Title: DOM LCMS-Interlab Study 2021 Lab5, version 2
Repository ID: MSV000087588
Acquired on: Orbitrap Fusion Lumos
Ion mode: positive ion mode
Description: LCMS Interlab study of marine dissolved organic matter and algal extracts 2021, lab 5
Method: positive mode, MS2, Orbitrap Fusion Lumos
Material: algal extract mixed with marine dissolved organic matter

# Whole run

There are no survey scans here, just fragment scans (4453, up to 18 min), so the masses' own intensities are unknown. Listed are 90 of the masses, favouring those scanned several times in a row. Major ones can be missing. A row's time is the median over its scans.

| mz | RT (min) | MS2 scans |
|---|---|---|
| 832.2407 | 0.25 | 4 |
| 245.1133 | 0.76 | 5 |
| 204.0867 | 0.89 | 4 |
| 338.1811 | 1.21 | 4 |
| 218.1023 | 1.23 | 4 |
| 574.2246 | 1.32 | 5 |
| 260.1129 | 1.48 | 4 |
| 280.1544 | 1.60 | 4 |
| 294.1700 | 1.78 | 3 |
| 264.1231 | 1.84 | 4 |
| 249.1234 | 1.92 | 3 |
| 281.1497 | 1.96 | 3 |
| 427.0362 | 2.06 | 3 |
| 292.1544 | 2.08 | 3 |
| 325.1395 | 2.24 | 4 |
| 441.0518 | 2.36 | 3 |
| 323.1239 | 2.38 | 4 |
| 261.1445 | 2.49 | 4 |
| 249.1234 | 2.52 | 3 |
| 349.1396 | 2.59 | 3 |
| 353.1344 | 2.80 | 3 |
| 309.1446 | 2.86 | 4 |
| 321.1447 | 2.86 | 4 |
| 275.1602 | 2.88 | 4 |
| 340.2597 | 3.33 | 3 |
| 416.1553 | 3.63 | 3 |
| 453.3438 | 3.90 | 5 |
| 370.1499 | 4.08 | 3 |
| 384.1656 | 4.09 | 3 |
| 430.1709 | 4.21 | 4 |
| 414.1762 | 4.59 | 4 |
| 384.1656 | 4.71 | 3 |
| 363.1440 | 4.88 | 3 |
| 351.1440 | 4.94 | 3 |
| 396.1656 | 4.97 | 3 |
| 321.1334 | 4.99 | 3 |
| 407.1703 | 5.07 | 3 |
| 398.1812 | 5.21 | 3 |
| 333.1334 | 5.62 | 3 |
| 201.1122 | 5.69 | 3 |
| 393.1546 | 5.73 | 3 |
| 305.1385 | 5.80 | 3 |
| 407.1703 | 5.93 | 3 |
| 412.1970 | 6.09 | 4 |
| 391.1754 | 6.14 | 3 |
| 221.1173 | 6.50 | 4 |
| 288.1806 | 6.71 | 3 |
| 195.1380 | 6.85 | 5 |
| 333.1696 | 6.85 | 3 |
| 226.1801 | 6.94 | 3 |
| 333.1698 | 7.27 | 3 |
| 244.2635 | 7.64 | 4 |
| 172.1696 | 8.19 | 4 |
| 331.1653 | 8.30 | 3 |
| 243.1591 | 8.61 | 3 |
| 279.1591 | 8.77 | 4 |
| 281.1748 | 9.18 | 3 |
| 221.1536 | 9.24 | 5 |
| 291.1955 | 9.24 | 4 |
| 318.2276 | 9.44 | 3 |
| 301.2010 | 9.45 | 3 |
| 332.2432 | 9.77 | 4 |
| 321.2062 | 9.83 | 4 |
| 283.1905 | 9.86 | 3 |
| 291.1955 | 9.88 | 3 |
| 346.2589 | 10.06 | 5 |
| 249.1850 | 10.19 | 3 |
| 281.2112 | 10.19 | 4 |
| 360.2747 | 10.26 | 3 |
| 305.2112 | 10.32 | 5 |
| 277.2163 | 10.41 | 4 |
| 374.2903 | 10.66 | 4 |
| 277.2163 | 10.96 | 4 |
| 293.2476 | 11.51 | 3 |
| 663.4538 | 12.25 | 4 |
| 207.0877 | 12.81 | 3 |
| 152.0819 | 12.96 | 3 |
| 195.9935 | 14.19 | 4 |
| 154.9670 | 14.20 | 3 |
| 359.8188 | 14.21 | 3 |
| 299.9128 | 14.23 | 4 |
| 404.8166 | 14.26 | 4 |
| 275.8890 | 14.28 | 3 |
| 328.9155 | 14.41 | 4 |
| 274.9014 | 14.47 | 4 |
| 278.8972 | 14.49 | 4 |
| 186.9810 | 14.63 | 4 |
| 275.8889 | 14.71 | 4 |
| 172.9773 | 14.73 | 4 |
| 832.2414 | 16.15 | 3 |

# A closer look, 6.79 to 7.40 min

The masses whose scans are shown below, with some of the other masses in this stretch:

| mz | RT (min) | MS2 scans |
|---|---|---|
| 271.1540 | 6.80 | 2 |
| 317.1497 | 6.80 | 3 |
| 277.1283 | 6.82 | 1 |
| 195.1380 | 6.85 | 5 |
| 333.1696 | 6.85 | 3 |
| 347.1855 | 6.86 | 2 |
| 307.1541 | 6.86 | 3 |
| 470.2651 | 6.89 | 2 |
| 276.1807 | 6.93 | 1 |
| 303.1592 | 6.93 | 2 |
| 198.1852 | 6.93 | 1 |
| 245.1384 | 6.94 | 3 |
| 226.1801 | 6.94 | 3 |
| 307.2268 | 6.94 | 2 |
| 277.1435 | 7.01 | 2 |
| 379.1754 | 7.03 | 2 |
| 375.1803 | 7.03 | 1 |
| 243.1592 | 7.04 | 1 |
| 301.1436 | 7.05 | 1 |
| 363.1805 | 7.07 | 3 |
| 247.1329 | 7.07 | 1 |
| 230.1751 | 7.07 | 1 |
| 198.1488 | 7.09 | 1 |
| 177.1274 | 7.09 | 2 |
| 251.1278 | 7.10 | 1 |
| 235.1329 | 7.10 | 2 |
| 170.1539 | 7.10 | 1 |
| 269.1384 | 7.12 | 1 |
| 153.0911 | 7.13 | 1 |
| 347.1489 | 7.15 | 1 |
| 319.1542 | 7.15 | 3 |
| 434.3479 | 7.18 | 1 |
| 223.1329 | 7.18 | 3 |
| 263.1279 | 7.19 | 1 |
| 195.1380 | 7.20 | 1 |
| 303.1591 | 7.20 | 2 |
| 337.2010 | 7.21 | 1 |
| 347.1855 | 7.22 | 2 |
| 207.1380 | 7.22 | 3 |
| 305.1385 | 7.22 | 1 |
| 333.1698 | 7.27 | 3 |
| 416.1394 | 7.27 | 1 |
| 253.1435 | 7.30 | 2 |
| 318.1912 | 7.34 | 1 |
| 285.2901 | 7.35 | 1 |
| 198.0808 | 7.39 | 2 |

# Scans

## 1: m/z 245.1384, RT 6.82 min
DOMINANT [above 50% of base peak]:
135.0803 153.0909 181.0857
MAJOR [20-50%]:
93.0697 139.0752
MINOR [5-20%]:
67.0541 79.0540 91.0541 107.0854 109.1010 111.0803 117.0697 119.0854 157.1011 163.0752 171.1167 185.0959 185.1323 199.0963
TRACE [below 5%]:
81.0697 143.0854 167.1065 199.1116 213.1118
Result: C12H21O5+; most likely C12H20O5 as [M+H]+. No structure assigned. Confidence 0.96.
Peak formulas, by exact mass:
  67.0541: C5H7+
  79.0540: C6H7+
  81.0697: C6H9+
  91.0541: C7H7+
  93.0697: C7H9+
  107.0854: C8H11+
  109.1010: C8H13+
  111.0803: C7H11O+
  117.0697: C9H9+
  119.0854: C9H11+
  135.0803: C9H11O+
  139.0752: C8H11O2+
  143.0854: C11H11+
  153.0909: C9H13O2+ (loss of C3H8O3)
  163.0752: C10H11O2+
  167.1065: C10H15O2+ (loss of C2H6O3)
  181.0857: C10H13O3+
  199.0963: C10H15O4+ (loss of C2H6O)
  213.1118: C11H17O4+ (loss of CH4O)

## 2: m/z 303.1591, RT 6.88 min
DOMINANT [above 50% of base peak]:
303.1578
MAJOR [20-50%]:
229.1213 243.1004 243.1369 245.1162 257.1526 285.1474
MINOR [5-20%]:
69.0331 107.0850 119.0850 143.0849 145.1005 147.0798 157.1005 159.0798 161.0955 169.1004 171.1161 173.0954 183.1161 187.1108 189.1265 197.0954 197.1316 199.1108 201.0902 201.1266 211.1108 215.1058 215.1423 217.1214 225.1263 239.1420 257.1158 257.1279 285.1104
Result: The ion is C18H23O4+. Confidence 0.99.
Peak formulas, by exact mass:
  69.0331: C4H5O+
  107.0850: C8H11+
  119.0850: C9H11+
  143.0849: C11H11+
  145.1005: C11H13+
  147.0798: C10H11O+
  157.1005: C12H13+
  159.0798: C11H11O+
  161.0955: C11H13O+
  169.1004: C13H13+
  171.1161: C13H15+
  173.0954: C12H13O+
  183.1161: C14H15+
  187.1108: C13H15O+
  189.1265: C13H17O+
  197.0954: C14H13O+
  197.1316: C15H17+
  199.1108: C14H15O+
  201.0902: C13H13O2+
  201.1266: C14H17O+
  211.1108: C15H15O+ (loss of C3H8O3)
  215.1058: C14H15O2+ (loss of C4H8O2)
  215.1423: C15H19O+ (loss of C3H4O3)
  217.1214: C14H17O2+ (loss of C4H6O2)
  225.1263: C16H17O+ (loss of C2H6O3)
  229.1213: C15H17O2+ (loss of C3H6O2)
  239.1420: C17H19O+ (loss of CH2O2 + H2O)
  243.1004: C15H15O3+ (loss of C3H8O)
  243.1369: C16H19O2+ (loss of C2H4O2)
  245.1162: C15H17O3+ (loss of C3H6O)
  257.1526: C17H21O2+ (loss of CH2O2)
  285.1474: C18H21O3+ (loss of H2O)
  303.1578: precursor

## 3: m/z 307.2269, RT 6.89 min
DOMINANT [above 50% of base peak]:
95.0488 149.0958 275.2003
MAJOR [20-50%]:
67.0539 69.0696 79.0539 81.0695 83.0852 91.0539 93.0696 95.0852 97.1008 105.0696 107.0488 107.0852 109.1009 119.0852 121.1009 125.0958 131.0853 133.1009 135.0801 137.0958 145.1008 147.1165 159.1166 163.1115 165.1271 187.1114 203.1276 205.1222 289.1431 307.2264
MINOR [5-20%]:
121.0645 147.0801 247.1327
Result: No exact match. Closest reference: FA 18:3;O2 ([M+H-H2O]+ 293.2111), shifted by +14.0157 (+CH2). Ion formula C19H31O3+. The formula is firmer than the structure.
Peak formulas, by exact mass:
  67.0539: C5H7+
  69.0696: C5H9+
  79.0539: C6H7+
  81.0695: C6H9+
  83.0852: C6H11+
  91.0539: C7H7+
  93.0696: C7H9+
  95.0488: C6H7O+
  95.0852: C7H11+
  97.1008: C7H13+
  105.0696: C8H9+
  107.0488: C7H7O+
  107.0852: C8H11+
  109.1009: C8H13+
  119.0852: C9H11+
  121.0645: C8H9O+
  121.1009: C9H13+
  125.0958: C8H13O+
  131.0853: C10H11+
  133.1009: C10H13+
  135.0801: C9H11O+
  137.0958: C9H13O+
  145.1008: C11H13+
  147.0801: C10H11O+
  147.1165: C11H15+
  149.0958: C10H13O+
  159.1166: C12H15+
  163.1115: C11H15O+
  165.1271: C11H17O+
  205.1222: C13H17O2+
  275.2003: C18H27O2+ (loss of CH4O)
  307.2264: precursor

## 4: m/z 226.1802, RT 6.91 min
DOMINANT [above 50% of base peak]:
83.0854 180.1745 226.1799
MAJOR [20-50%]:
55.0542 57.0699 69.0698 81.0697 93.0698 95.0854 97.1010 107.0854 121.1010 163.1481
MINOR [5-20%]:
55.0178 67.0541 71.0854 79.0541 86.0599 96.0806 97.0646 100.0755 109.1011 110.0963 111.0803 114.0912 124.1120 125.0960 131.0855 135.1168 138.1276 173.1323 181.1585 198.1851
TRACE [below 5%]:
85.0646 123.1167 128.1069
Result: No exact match. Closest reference: FA 13:1;O2 ([M+H-H2O]+ 227.1642), shifted by -0.9840 (+HN -O). Ion formula C13H24NO2+. Probably O replaced by NH (such as acid to amide); the site is not known. The scaffold is a hypothesis.
Peak formulas, by exact mass:
  55.0178: C3H3O+
  55.0542: C4H7+
  57.0699: C4H9+
  67.0541: C5H7+
  69.0698: C5H9+
  71.0854: C5H11+
  79.0541: C6H7+
  81.0697: C6H9+
  83.0854: C6H11+
  85.0646: C5H9O+
  93.0698: C7H9+
  95.0854: C7H11+
  96.0806: C6H10N+
  97.0646: C6H9O+
  97.1010: C7H13+
  100.0755: C5H10NO+
  107.0854: C8H11+
  109.1011: C8H13+
  110.0963: C7H12N+
  111.0803: C7H11O+
  114.0912: C6H12NO+
  121.1010: C9H13+
  123.1167: C9H15+
  124.1120: C8H14N+
  125.0960: C8H13O+
  128.1069: C7H14NO+ (loss of C6H10O)
  135.1168: C10H15+ (loss of C3H9NO2)
  138.1276: C9H16N+ (loss of C4H8O2)
  163.1481: C12H19+ (loss of CH5NO2)
  180.1745: C12H22N+ (loss of CH2O2)
  181.1585: C12H21O+ (loss of CH3NO)
  226.1799: precursor

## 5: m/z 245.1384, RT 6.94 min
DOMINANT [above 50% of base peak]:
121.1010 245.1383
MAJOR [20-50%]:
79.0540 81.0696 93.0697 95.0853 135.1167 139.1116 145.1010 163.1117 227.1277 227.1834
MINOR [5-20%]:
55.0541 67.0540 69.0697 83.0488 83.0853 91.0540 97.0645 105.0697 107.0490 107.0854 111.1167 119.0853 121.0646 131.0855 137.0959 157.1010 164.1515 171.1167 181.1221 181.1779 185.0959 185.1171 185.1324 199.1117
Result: The ion is C12H21O5+. Confidence 1.00.
Peak formulas, by exact mass:
  55.0541: C4H7+
  67.0540: C5H7+
  69.0697: C5H9+
  79.0540: C6H7+
  81.0696: C6H9+
  83.0488: C5H7O+
  83.0853: C6H11+
  91.0540: C7H7+
  93.0697: C7H9+
  95.0853: C7H11+
  97.0645: C6H9O+
  105.0697: C8H9+
  107.0490: C7H7O+
  107.0854: C8H11+
  111.1167: C8H15+
  119.0853: C9H11+
  121.0646: C8H9O+
  121.1010: C9H13+
  131.0855: C10H11+
  135.1167: C10H15+
  137.0959: C9H13O+
  139.1116: C9H15O+
  145.1010: C11H13+
  163.1117: C11H15O+
  181.1221: C11H17O2+ (loss of CH2O2 + H2O)
  185.1171: C10H17O3+ (loss of C2H4O2)
  227.1277: C12H19O4+ (loss of H2O)
  245.1383: precursor

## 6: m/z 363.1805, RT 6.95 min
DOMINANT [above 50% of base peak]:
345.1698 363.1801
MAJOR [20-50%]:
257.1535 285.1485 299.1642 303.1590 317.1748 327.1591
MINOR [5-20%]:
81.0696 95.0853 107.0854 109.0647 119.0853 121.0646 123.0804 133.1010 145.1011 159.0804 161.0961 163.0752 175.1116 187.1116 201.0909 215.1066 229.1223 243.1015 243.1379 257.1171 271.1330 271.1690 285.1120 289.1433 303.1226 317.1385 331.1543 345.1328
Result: The ion is C20H27O6+. Confidence 1.00.
Peak formulas, by exact mass:
  81.0696: C6H9+
  95.0853: C7H11+
  107.0854: C8H11+
  109.0647: C7H9O+
  119.0853: C9H11+
  121.0646: C8H9O+
  123.0804: C8H11O+
  133.1010: C10H13+
  145.1011: C11H13+
  159.0804: C11H11O+
  161.0961: C11H13O+
  163.0752: C10H11O2+
  175.1116: C12H15O+
  187.1116: C13H15O+
  201.0909: C13H13O2+
  215.1066: C14H15O2+
  229.1223: C15H17O2+
  243.1015: C15H15O3+
  243.1379: C16H19O2+
  257.1171: C16H17O3+
  257.1535: C17H21O2+
  271.1330: C17H19O3+ (loss of C3H8O3)
  271.1690: C18H23O2+ (loss of C2H4O4)
  285.1120: C17H17O4+
  285.1485: C18H21O3+ (loss of C2H6O3)
  289.1433: C17H21O4+ (loss of C3H6O2)
  299.1642: C19H23O3+ (loss of CH2O2 + H2O)
  303.1226: C17H19O5+ (loss of C3H8O)
  303.1590: C18H23O4+ (loss of C2H4O2)
  317.1385: C18H21O5+ (loss of C2H6O)
  317.1748: C19H25O4+ (loss of CH2O2)
  327.1591: C20H23O4+ (loss of 2 H2O)
  331.1543: C19H23O5+ (loss of CH4O)
  345.1698: C20H25O5+ (loss of H2O)
  363.1801: precursor

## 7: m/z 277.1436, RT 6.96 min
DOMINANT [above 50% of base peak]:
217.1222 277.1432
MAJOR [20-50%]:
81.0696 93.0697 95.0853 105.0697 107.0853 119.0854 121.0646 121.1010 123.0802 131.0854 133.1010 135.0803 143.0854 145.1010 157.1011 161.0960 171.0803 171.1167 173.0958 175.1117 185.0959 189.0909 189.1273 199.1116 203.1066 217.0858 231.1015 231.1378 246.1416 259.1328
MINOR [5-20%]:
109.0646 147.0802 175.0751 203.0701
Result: The ion is C16H21O4+. Confidence 1.00.
Peak formulas, by exact mass:
  81.0696: C6H9+
  93.0697: C7H9+
  95.0853: C7H11+
  105.0697: C8H9+
  107.0853: C8H11+
  109.0646: C7H9O+
  119.0854: C9H11+
  121.0646: C8H9O+
  121.1010: C9H13+
  123.0802: C8H11O+
  131.0854: C10H11+
  133.1010: C10H13+
  135.0803: C9H11O+
  143.0854: C11H11+
  145.1010: C11H13+
  147.0802: C10H11O+
  157.1011: C12H13+
  161.0960: C11H13O+
  171.0803: C12H11O+
  171.1167: C13H15+
  173.0958: C12H13O+
  175.0751: C11H11O2+
  175.1117: C12H15O+
  185.0959: C13H13O+ (loss of C3H8O3)
  189.0909: C12H13O2+ (loss of C4H8O2)
  189.1273: C13H17O+ (loss of C3H4O3)
  199.1116: C14H15O+ (loss of C2H6O3)
  203.0701: C12H11O3+ (loss of C4H10O)
  203.1066: C13H15O2+ (loss of C3H6O2)
  217.0858: C13H13O3+ (loss of C3H8O)
  217.1222: C14H17O2+ (loss of C2H4O2)
  231.1015: C14H15O3+ (loss of C2H6O)
  231.1378: C15H19O2+ (loss of CH2O2)
  259.1328: C16H19O3+ (loss of H2O)
  277.1432: precursor

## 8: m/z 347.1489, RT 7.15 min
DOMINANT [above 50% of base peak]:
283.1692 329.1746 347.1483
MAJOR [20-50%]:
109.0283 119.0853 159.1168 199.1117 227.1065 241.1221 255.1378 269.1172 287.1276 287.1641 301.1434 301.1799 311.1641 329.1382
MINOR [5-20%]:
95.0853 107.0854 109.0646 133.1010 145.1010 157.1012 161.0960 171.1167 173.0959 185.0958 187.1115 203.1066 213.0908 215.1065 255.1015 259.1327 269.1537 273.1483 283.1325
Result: The ion is C19H23O6+. Confidence 1.00.
Peak formulas, by exact mass:
  95.0853: C7H11+
  107.0854: C8H11+
  109.0283: C6H5O2+
  109.0646: C7H9O+
  119.0853: C9H11+
  133.1010: C10H13+
  145.1010: C11H13+
  157.1012: C12H13+
  159.1168: C12H15+
  161.0960: C11H13O+
  171.1167: C13H15+
  173.0959: C12H13O+
  185.0958: C13H13O+
  187.1115: C13H15O+
  199.1117: C14H15O+
  203.1066: C13H15O2+
  213.0908: C14H13O2+
  215.1065: C14H15O2+
  227.1065: C15H15O2+
  241.1221: C16H17O2+
  255.1015: C16H15O3+ (loss of C3H8O3)
  255.1378: C17H19O2+ (loss of C2H4O4)
  259.1327: C16H19O3+ (loss of C3H4O3)
  269.1172: C17H17O3+ (loss of C2H6O3)
  269.1537: C18H21O2+ (loss of CH2O4)
  273.1483: C17H21O3+ (loss of C2H2O3)
  283.1325: C18H19O3+ (loss of CH2O2 + H2O)
  287.1276: C17H19O4+ (loss of C2H4O2)
  301.1434: C18H21O4+ (loss of CH2O2)
  329.1382: C19H21O5+ (loss of H2O)
  347.1483: precursor

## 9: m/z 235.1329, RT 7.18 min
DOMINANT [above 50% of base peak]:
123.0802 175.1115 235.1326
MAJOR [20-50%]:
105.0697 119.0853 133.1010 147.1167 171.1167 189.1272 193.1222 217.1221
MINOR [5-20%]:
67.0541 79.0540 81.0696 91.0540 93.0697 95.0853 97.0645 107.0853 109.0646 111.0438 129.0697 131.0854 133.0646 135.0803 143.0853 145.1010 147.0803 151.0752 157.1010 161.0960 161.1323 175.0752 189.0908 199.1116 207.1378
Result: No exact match. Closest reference: 1,2-Dihydro-alpha-santonin, CC1=C2C3OC(=O)C(C)C3CCC2(C)CCC1=O ([M+H]+ 249.1485), shifted by -14.0157 (-CH2). Likely C14H18O3, observed as [M+H]+. Probably one CH2 fewer (demethylated form or lower homolog); the site is not known. The formula is firmer than the structure.
Peak formulas, by exact mass:
  67.0541: C5H7+
  79.0540: C6H7+
  81.0696: C6H9+
  91.0540: C7H7+
  93.0697: C7H9+
  95.0853: C7H11+
  97.0645: C6H9O+
  105.0697: C8H9+
  107.0853: C8H11+
  109.0646: C7H9O+
  111.0438: C6H7O2+
  119.0853: C9H11+
  123.0802: C8H11O+
  131.0854: C10H11+
  133.0646: C9H9O+
  133.1010: C10H13+
  135.0803: C9H11O+
  143.0853: C11H11+ (loss of C3H8O3)
  145.1010: C11H13+ (loss of C3H6O3)
  147.0803: C10H11O+ (loss of C4H8O2)
  147.1167: C11H15+ (loss of C3H4O3)
  151.0752: C9H11O2+ (loss of C5H8O)
  157.1010: C12H13+ (loss of C2H6O3)
  161.0960: C11H13O+ (loss of C3H6O2)
  161.1323: C12H17+ (loss of C2H2O3)
  171.1167: C13H15+ (loss of CH2O2 + H2O)
  175.1115: C12H15O+ (loss of C2H4O2)
  189.1272: C13H17O+ (loss of CH2O2)
  193.1222: C12H17O2+ (loss of C2H2O)
  207.1378: C13H19O2+ (loss of CO)
  217.1221: C14H17O2+ (loss of H2O)
  235.1326: precursor

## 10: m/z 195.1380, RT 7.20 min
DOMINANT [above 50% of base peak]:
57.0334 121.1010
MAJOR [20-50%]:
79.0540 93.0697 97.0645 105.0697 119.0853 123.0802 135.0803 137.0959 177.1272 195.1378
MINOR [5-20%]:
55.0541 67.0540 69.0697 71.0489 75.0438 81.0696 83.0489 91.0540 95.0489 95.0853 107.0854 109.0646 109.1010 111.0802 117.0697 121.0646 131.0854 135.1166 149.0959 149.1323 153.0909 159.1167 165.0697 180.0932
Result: The ion is C12H19O2+. Confidence 1.00.
Peak formulas, by exact mass:
  55.0541: C4H7+
  57.0334: C3H5O+
  67.0540: C5H7+
  69.0697: C5H9+
  71.0489: C4H7O+
  75.0438: C3H7O2+
  79.0540: C6H7+
  81.0696: C6H9+
  83.0489: C5H7O+
  91.0540: C7H7+
  93.0697: C7H9+
  95.0489: C6H7O+
  95.0853: C7H11+
  97.0645: C6H9O+ (loss of C6H10O)
  105.0697: C8H9+ (loss of C4H10O2)
  107.0854: C8H11+ (loss of C4H8O2)
  109.0646: C7H9O+ (loss of C5H10O)
  109.1010: C8H13+ (loss of C4H6O2)
  111.0802: C7H11O+ (loss of C5H8O)
  117.0697: C9H9+
  119.0853: C9H11+ (loss of C3H8O2)
  121.0646: C8H9O+ (loss of C4H10O)
  121.1010: C9H13+ (loss of C3H6O2)
  123.0802: C8H11O+ (loss of C4H8O)
  131.0854: C10H11+
  135.0803: C9H11O+ (loss of C3H8O)
  135.1166: C10H15+ (loss of C2H4O2)
  137.0959: C9H13O+ (loss of C3H6O)
  149.0959: C10H13O+ (loss of C2H6O)
  149.1323: C11H17+ (loss of CH2O2)
  153.0909: C9H13O2+ (loss of C3H6)
  159.1167: C12H15+ (loss of 2 H2O)
  177.1272: C12H17O+ (loss of H2O)
  195.1378: precursor

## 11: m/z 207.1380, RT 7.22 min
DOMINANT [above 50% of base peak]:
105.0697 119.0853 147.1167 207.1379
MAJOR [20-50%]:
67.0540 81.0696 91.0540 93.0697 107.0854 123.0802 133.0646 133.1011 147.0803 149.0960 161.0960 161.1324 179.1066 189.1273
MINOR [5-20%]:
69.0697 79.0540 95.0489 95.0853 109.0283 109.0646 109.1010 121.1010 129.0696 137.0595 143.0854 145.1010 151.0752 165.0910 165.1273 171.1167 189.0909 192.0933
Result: The ion is C13H19O2+. Confidence 1.00.
Peak formulas, by exact mass:
  67.0540: C5H7+
  69.0697: C5H9+
  79.0540: C6H7+
  81.0696: C6H9+
  91.0540: C7H7+
  93.0697: C7H9+
  95.0489: C6H7O+
  95.0853: C7H11+
  105.0697: C8H9+
  107.0854: C8H11+
  109.0283: C6H5O2+ (loss of C7H14)
  109.0646: C7H9O+ (loss of C6H10O)
  109.1010: C8H13+ (loss of C5H6O2)
  119.0853: C9H11+ (loss of C4H8O2)
  121.1010: C9H13+ (loss of C4H6O2)
  123.0802: C8H11O+ (loss of C5H8O)
  129.0696: C10H9+
  133.0646: C9H9O+ (loss of C4H10O)
  133.1011: C10H13+ (loss of C3H6O2)
  137.0595: C8H9O2+ (loss of C5H10)
  143.0854: C11H11+
  145.1010: C11H13+ (loss of C2H6O2)
  147.0803: C10H11O+ (loss of C3H8O)
  147.1167: C11H15+ (loss of C2H4O2)
  149.0960: C10H13O+ (loss of C3H6O)
  151.0752: C9H11O2+ (loss of C4H8)
  161.0960: C11H13O+ (loss of C2H6O)
  161.1324: C12H17+ (loss of CH2O2)
  165.0910: C10H13O2+ (loss of C3H6)
  165.1273: C11H17O+ (loss of C2H2O)
  171.1167: C13H15+ (loss of 2 H2O)
  179.1066: C11H15O2+ (loss of C2H4)
  189.1273: C13H17O+ (loss of H2O)
  207.1379: precursor

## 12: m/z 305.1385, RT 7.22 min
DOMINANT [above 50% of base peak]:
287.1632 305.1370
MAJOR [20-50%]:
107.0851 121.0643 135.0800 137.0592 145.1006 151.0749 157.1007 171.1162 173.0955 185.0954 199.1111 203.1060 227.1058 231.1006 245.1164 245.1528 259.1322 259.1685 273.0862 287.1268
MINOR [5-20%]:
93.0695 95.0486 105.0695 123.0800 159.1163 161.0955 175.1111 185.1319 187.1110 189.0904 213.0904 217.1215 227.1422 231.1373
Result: The ion is C17H21O5+. Confidence 1.00.
Peak formulas, by exact mass:
  93.0695: C7H9+
  95.0486: C6H7O+
  105.0695: C8H9+
  107.0851: C8H11+
  121.0643: C8H9O+
  123.0800: C8H11O+
  135.0800: C9H11O+
  137.0592: C8H9O2+
  145.1006: C11H13+
  151.0749: C9H11O2+
  157.1007: C12H13+
  159.1163: C12H15+
  161.0955: C11H13O+
  171.1162: C13H15+
  173.0955: C12H13O+
  175.1111: C12H15O+
  185.0954: C13H13O+
  185.1319: C14H17+
  187.1110: C13H15O+
  189.0904: C12H13O2+
  199.1111: C14H15O+
  203.1060: C13H15O2+
  213.0904: C14H13O2+ (loss of C3H8O3)
  217.1215: C14H17O2+ (loss of C3H4O3)
  227.1058: C15H15O2+ (loss of C2H6O3)
  227.1422: C16H19O+ (loss of CH2O4)
  231.1006: C14H15O3+ (loss of C3H6O2)
  231.1373: C15H19O2+ (loss of C2H2O3)
  245.1164: C15H17O3+ (loss of C2H4O2)
  259.1322: C16H19O3+ (loss of CH2O2)
  287.1268: C17H19O4+ (loss of H2O)
  305.1370: precursor

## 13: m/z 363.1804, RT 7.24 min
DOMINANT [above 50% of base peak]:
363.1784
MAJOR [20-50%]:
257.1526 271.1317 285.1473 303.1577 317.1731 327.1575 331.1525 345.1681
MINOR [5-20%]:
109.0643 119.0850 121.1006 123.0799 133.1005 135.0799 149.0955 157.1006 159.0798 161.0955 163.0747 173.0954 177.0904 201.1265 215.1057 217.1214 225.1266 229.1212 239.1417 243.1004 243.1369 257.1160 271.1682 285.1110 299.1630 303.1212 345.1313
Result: The ion is C20H27O6+. Confidence 1.00.
Peak formulas, by exact mass:
  109.0643: C7H9O+
  119.0850: C9H11+
  121.1006: C9H13+
  123.0799: C8H11O+
  133.1005: C10H13+
  135.0799: C9H11O+
  149.0955: C10H13O+
  157.1006: C12H13+
  159.0798: C11H11O+
  161.0955: C11H13O+
  163.0747: C10H11O2+
  173.0954: C12H13O+
  177.0904: C11H13O2+
  201.1265: C14H17O+
  215.1057: C14H15O2+
  217.1214: C14H17O2+
  225.1266: C16H17O+
  229.1212: C15H17O2+
  239.1417: C17H19O+
  243.1004: C15H15O3+
  243.1369: C16H19O2+
  257.1160: C16H17O3+
  257.1526: C17H21O2+
  271.1317: C17H19O3+ (loss of C3H8O3)
  271.1682: C18H23O2+ (loss of C2H4O4)
  285.1110: C17H17O4+
  285.1473: C18H21O3+ (loss of C2H6O3)
  299.1630: C19H23O3+ (loss of CH2O2 + H2O)
  303.1212: C17H19O5+ (loss of C3H8O)
  303.1577: C18H23O4+ (loss of C2H4O2)
  331.1525: C19H23O5+ (loss of CH4O)
  345.1681: C20H25O5+ (loss of H2O)
  363.1784: precursor

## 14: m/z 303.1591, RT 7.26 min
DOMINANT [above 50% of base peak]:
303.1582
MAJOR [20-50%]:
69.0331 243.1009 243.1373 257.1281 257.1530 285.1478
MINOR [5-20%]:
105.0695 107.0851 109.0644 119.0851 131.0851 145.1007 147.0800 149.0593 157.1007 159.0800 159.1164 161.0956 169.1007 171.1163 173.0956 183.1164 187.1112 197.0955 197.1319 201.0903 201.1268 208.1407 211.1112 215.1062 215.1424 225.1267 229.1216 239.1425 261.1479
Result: The ion is C18H23O4+. Confidence 0.99.
Peak formulas, by exact mass:
  69.0331: C4H5O+
  105.0695: C8H9+
  107.0851: C8H11+
  109.0644: C7H9O+
  119.0851: C9H11+
  131.0851: C10H11+
  145.1007: C11H13+
  147.0800: C10H11O+
  149.0593: C9H9O2+
  157.1007: C12H13+
  159.0800: C11H11O+
  159.1164: C12H15+
  161.0956: C11H13O+
  169.1007: C13H13+
  171.1163: C13H15+
  173.0956: C12H13O+
  183.1164: C14H15+
  187.1112: C13H15O+
  197.0955: C14H13O+
  197.1319: C15H17+
  201.0903: C13H13O2+
  201.1268: C14H17O+
  211.1112: C15H15O+ (loss of C3H8O3)
  215.1062: C14H15O2+ (loss of C4H8O2)
  215.1424: C15H19O+ (loss of C3H4O3)
  225.1267: C16H17O+ (loss of C2H6O3)
  229.1216: C15H17O2+ (loss of C3H6O2)
  239.1425: C17H19O+ (loss of CH2O2 + H2O)
  243.1009: C15H15O3+ (loss of C3H8O)
  243.1373: C16H19O2+ (loss of C2H4O2)
  257.1530: C17H21O2+ (loss of CH2O2)
  261.1479: C16H21O3+ (loss of C2H2O)
  285.1478: C18H21O3+ (loss of H2O)
  303.1582: precursor

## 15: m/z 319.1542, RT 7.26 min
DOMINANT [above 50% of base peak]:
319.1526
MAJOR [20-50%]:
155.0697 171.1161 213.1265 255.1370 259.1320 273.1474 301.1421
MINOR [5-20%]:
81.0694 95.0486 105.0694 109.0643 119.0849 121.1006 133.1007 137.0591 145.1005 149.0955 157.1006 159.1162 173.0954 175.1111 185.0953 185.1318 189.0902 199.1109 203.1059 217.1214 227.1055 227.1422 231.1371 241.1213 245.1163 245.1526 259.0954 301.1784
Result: The ion is C18H23O5+. Confidence 1.00.
Peak formulas, by exact mass:
  81.0694: C6H9+
  95.0486: C6H7O+
  105.0694: C8H9+
  109.0643: C7H9O+
  119.0849: C9H11+
  121.1006: C9H13+
  133.1007: C10H13+
  137.0591: C8H9O2+
  145.1005: C11H13+
  149.0955: C10H13O+
  155.0697: C8H11O3+
  157.1006: C12H13+
  159.1162: C12H15+
  171.1161: C13H15+
  173.0954: C12H13O+
  175.1111: C12H15O+
  185.0953: C13H13O+
  185.1318: C14H17+
  189.0902: C12H13O2+
  199.1109: C14H15O+
  203.1059: C13H15O2+
  213.1265: C15H17O+
  217.1214: C14H17O2+
  227.1055: C15H15O2+ (loss of C3H8O3)
  227.1422: C16H19O+ (loss of C2H4O4)
  231.1371: C15H19O2+ (loss of C3H4O3)
  241.1213: C16H17O2+ (loss of C2H6O3)
  245.1163: C15H17O3+ (loss of C3H6O2)
  245.1526: C16H21O2+ (loss of C2H2O3)
  255.1370: C17H19O2+ (loss of CH2O2 + H2O)
  259.0954: C15H15O4+ (loss of C3H8O)
  259.1320: C16H19O3+ (loss of C2H4O2)
  273.1474: C17H21O3+ (loss of CH2O2)
  301.1421: C18H21O4+ (loss of H2O)
  319.1526: precursor

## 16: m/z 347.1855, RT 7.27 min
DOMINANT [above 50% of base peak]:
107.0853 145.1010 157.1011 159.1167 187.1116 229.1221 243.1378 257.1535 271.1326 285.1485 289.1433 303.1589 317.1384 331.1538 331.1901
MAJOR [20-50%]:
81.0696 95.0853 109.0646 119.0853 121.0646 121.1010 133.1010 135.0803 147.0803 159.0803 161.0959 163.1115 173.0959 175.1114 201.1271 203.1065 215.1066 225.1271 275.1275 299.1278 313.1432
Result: The ion is C20H27O5+. Confidence 0.99.
Peak formulas, by exact mass:
  81.0696: C6H9+
  95.0853: C7H11+
  107.0853: C8H11+
  109.0646: C7H9O+
  119.0853: C9H11+
  121.0646: C8H9O+
  121.1010: C9H13+
  133.1010: C10H13+
  135.0803: C9H11O+
  145.1010: C11H13+
  147.0803: C10H11O+
  157.1011: C12H13+
  159.0803: C11H11O+
  159.1167: C12H15+
  161.0959: C11H13O+
  163.1115: C11H15O+
  173.0959: C12H13O+
  175.1114: C12H15O+
  187.1116: C13H15O+
  201.1271: C14H17O+
  203.1065: C13H15O2+
  215.1066: C14H15O2+
  225.1271: C16H17O+
  229.1221: C15H17O2+
  243.1378: C16H19O2+
  257.1535: C17H21O2+ (loss of C3H6O3)
  271.1326: C17H19O3+ (loss of C3H8O2)
  275.1275: C16H19O4+ (loss of C4H8O)
  285.1485: C18H21O3+ (loss of C2H6O2)
  289.1433: C17H21O4+ (loss of C3H6O)
  299.1278: C18H19O4+
  303.1589: C18H23O4+ (loss of C2H4O)
  313.1432: C19H21O4+
  317.1384: C18H21O5+ (loss of C2H6)
  331.1538: C19H23O5+ (loss of CH4)

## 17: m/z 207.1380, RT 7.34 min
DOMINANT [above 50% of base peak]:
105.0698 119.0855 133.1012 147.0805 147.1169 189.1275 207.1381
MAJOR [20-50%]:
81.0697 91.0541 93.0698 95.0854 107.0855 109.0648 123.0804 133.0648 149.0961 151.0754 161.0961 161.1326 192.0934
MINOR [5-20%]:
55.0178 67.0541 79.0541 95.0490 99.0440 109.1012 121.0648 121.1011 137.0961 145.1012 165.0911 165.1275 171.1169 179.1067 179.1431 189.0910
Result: The ion is C13H19O2+. Confidence 1.00.
Peak formulas, by exact mass:
  55.0178: C3H3O+
  67.0541: C5H7+
  79.0541: C6H7+
  81.0697: C6H9+
  91.0541: C7H7+
  93.0698: C7H9+
  95.0490: C6H7O+
  95.0854: C7H11+
  99.0440: C5H7O2+
  105.0698: C8H9+
  107.0855: C8H11+
  109.0648: C7H9O+ (loss of C6H10O)
  109.1012: C8H13+ (loss of C5H6O2)
  119.0855: C9H11+ (loss of C4H8O2)
  121.0648: C8H9O+ (loss of C5H10O)
  121.1011: C9H13+ (loss of C4H6O2)
  123.0804: C8H11O+ (loss of C5H8O)
  133.0648: C9H9O+ (loss of C4H10O)
  133.1012: C10H13+ (loss of C3H6O2)
  137.0961: C9H13O+ (loss of C4H6O)
  145.1012: C11H13+ (loss of C2H6O2)
  147.0805: C10H11O+ (loss of C3H8O)
  147.1169: C11H15+ (loss of C2H4O2)
  149.0961: C10H13O+ (loss of C3H6O)
  151.0754: C9H11O2+ (loss of C4H8)
  161.0961: C11H13O+ (loss of C2H6O)
  161.1326: C12H17+ (loss of CH2O2)
  165.0911: C10H13O2+ (loss of C3H6)
  165.1275: C11H17O+ (loss of C2H2O)
  171.1169: C13H15+ (loss of 2 H2O)
  179.1067: C11H15O2+ (loss of C2H4)
  179.1431: C12H19O+ (loss of CO)
  189.1275: C13H17O+ (loss of H2O)
  207.1381: precursor

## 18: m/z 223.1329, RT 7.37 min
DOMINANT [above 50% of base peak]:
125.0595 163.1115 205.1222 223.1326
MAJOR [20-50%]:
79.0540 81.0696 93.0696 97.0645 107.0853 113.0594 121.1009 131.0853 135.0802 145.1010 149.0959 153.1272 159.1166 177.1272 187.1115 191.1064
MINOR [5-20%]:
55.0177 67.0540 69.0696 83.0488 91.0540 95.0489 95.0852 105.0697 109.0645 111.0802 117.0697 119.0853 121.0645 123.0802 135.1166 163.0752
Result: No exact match. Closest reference: parthenolide, C=C1C(=O)OC2C1CCC(C)=CCCC1(C)OC21 ([M+H]+ 249.1485), shifted by -26.0157 (-C2H2). So [M+H]+ of C13H18O3. The link is tentative.
Peak formulas, by exact mass:
  67.0540: C5H7+
  69.0696: C5H9+
  79.0540: C6H7+
  81.0696: C6H9+
  83.0488: C5H7O+
  91.0540: C7H7+
  93.0696: C7H9+
  95.0489: C6H7O+
  95.0852: C7H11+
  97.0645: C6H9O+
  105.0697: C8H9+
  107.0853: C8H11+
  109.0645: C7H9O+
  117.0697: C9H9+
  119.0853: C9H11+
  121.0645: C8H9O+
  121.1009: C9H13+
  123.0802: C8H11O+
  125.0595: C7H9O2+ (loss of C6H10O)
  131.0853: C10H11+ (loss of C3H8O3)
  135.0802: C9H11O+ (loss of C4H8O2)
  135.1166: C10H15+ (loss of C3H4O3)
  145.1010: C11H13+ (loss of C2H6O3)
  149.0959: C10H13O+ (loss of C3H6O2)
  159.1166: C12H15+ (loss of CH2O2 + H2O)
  163.0752: C10H11O2+ (loss of C3H8O)
  163.1115: C11H15O+ (loss of C2H4O2)
  177.1272: C12H17O+ (loss of CH2O2)
  187.1115: C13H15O+ (loss of 2 H2O)
  191.1064: C12H15O2+ (loss of CH4O)
  205.1222: C13H17O2+ (loss of H2O)
  223.1326: precursor

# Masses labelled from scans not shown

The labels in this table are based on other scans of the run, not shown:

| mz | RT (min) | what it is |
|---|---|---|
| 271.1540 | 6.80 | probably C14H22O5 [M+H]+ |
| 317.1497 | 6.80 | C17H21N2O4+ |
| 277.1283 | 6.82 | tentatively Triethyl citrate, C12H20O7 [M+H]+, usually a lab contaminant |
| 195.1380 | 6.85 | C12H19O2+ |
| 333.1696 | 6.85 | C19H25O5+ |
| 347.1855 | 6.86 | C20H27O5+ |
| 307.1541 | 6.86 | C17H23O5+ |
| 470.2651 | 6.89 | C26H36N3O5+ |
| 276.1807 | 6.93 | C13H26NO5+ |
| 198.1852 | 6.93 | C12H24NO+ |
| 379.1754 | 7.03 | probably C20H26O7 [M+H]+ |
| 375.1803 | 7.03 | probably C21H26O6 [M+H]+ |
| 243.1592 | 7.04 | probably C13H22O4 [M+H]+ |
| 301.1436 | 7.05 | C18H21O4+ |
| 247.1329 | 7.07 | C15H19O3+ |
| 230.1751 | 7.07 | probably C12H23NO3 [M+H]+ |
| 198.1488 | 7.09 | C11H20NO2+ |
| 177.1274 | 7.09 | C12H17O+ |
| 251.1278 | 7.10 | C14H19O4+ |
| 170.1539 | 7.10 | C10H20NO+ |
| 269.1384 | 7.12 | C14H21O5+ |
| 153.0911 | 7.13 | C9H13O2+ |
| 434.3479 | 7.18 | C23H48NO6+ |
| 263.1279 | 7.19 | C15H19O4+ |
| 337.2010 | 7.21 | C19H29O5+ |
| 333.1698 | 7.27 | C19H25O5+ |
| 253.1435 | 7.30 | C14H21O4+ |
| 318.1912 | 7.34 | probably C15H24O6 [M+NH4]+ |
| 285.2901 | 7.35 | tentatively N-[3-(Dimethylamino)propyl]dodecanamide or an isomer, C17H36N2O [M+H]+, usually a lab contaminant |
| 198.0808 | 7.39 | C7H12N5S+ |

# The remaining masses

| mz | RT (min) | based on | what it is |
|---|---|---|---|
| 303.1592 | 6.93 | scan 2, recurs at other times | C18H23O4+ (perhaps background, or a peak's tail) |
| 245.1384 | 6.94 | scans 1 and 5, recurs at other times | probably C12H20O5 [M+H]+ (perhaps background, or a peak's tail) |
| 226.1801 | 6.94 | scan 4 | C13H24NO2+ |
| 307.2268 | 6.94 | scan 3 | C19H31O3+ |
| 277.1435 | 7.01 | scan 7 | C16H21O4+ |
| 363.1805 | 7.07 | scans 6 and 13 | C20H27O6+ |
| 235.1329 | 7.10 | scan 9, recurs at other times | probably C14H18O3 [M+H]+ (perhaps background, or a peak's tail) |
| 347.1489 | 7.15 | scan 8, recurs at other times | C19H23O6+ (perhaps background, or a peak's tail) |
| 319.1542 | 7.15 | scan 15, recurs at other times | C18H23O5+ (perhaps background, or a peak's tail) |
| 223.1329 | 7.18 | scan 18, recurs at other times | probably C13H18O3 [M+H]+ (perhaps background, or a peak's tail) |
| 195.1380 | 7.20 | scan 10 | C12H19O2+ |
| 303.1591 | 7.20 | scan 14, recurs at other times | C18H23O4+ (perhaps background, or a peak's tail) |
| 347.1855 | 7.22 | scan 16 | C20H27O5+ |
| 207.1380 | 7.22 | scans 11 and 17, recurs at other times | C13H19O2+ (perhaps background, or a peak's tail) |
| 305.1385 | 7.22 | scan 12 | C17H21O5+ |
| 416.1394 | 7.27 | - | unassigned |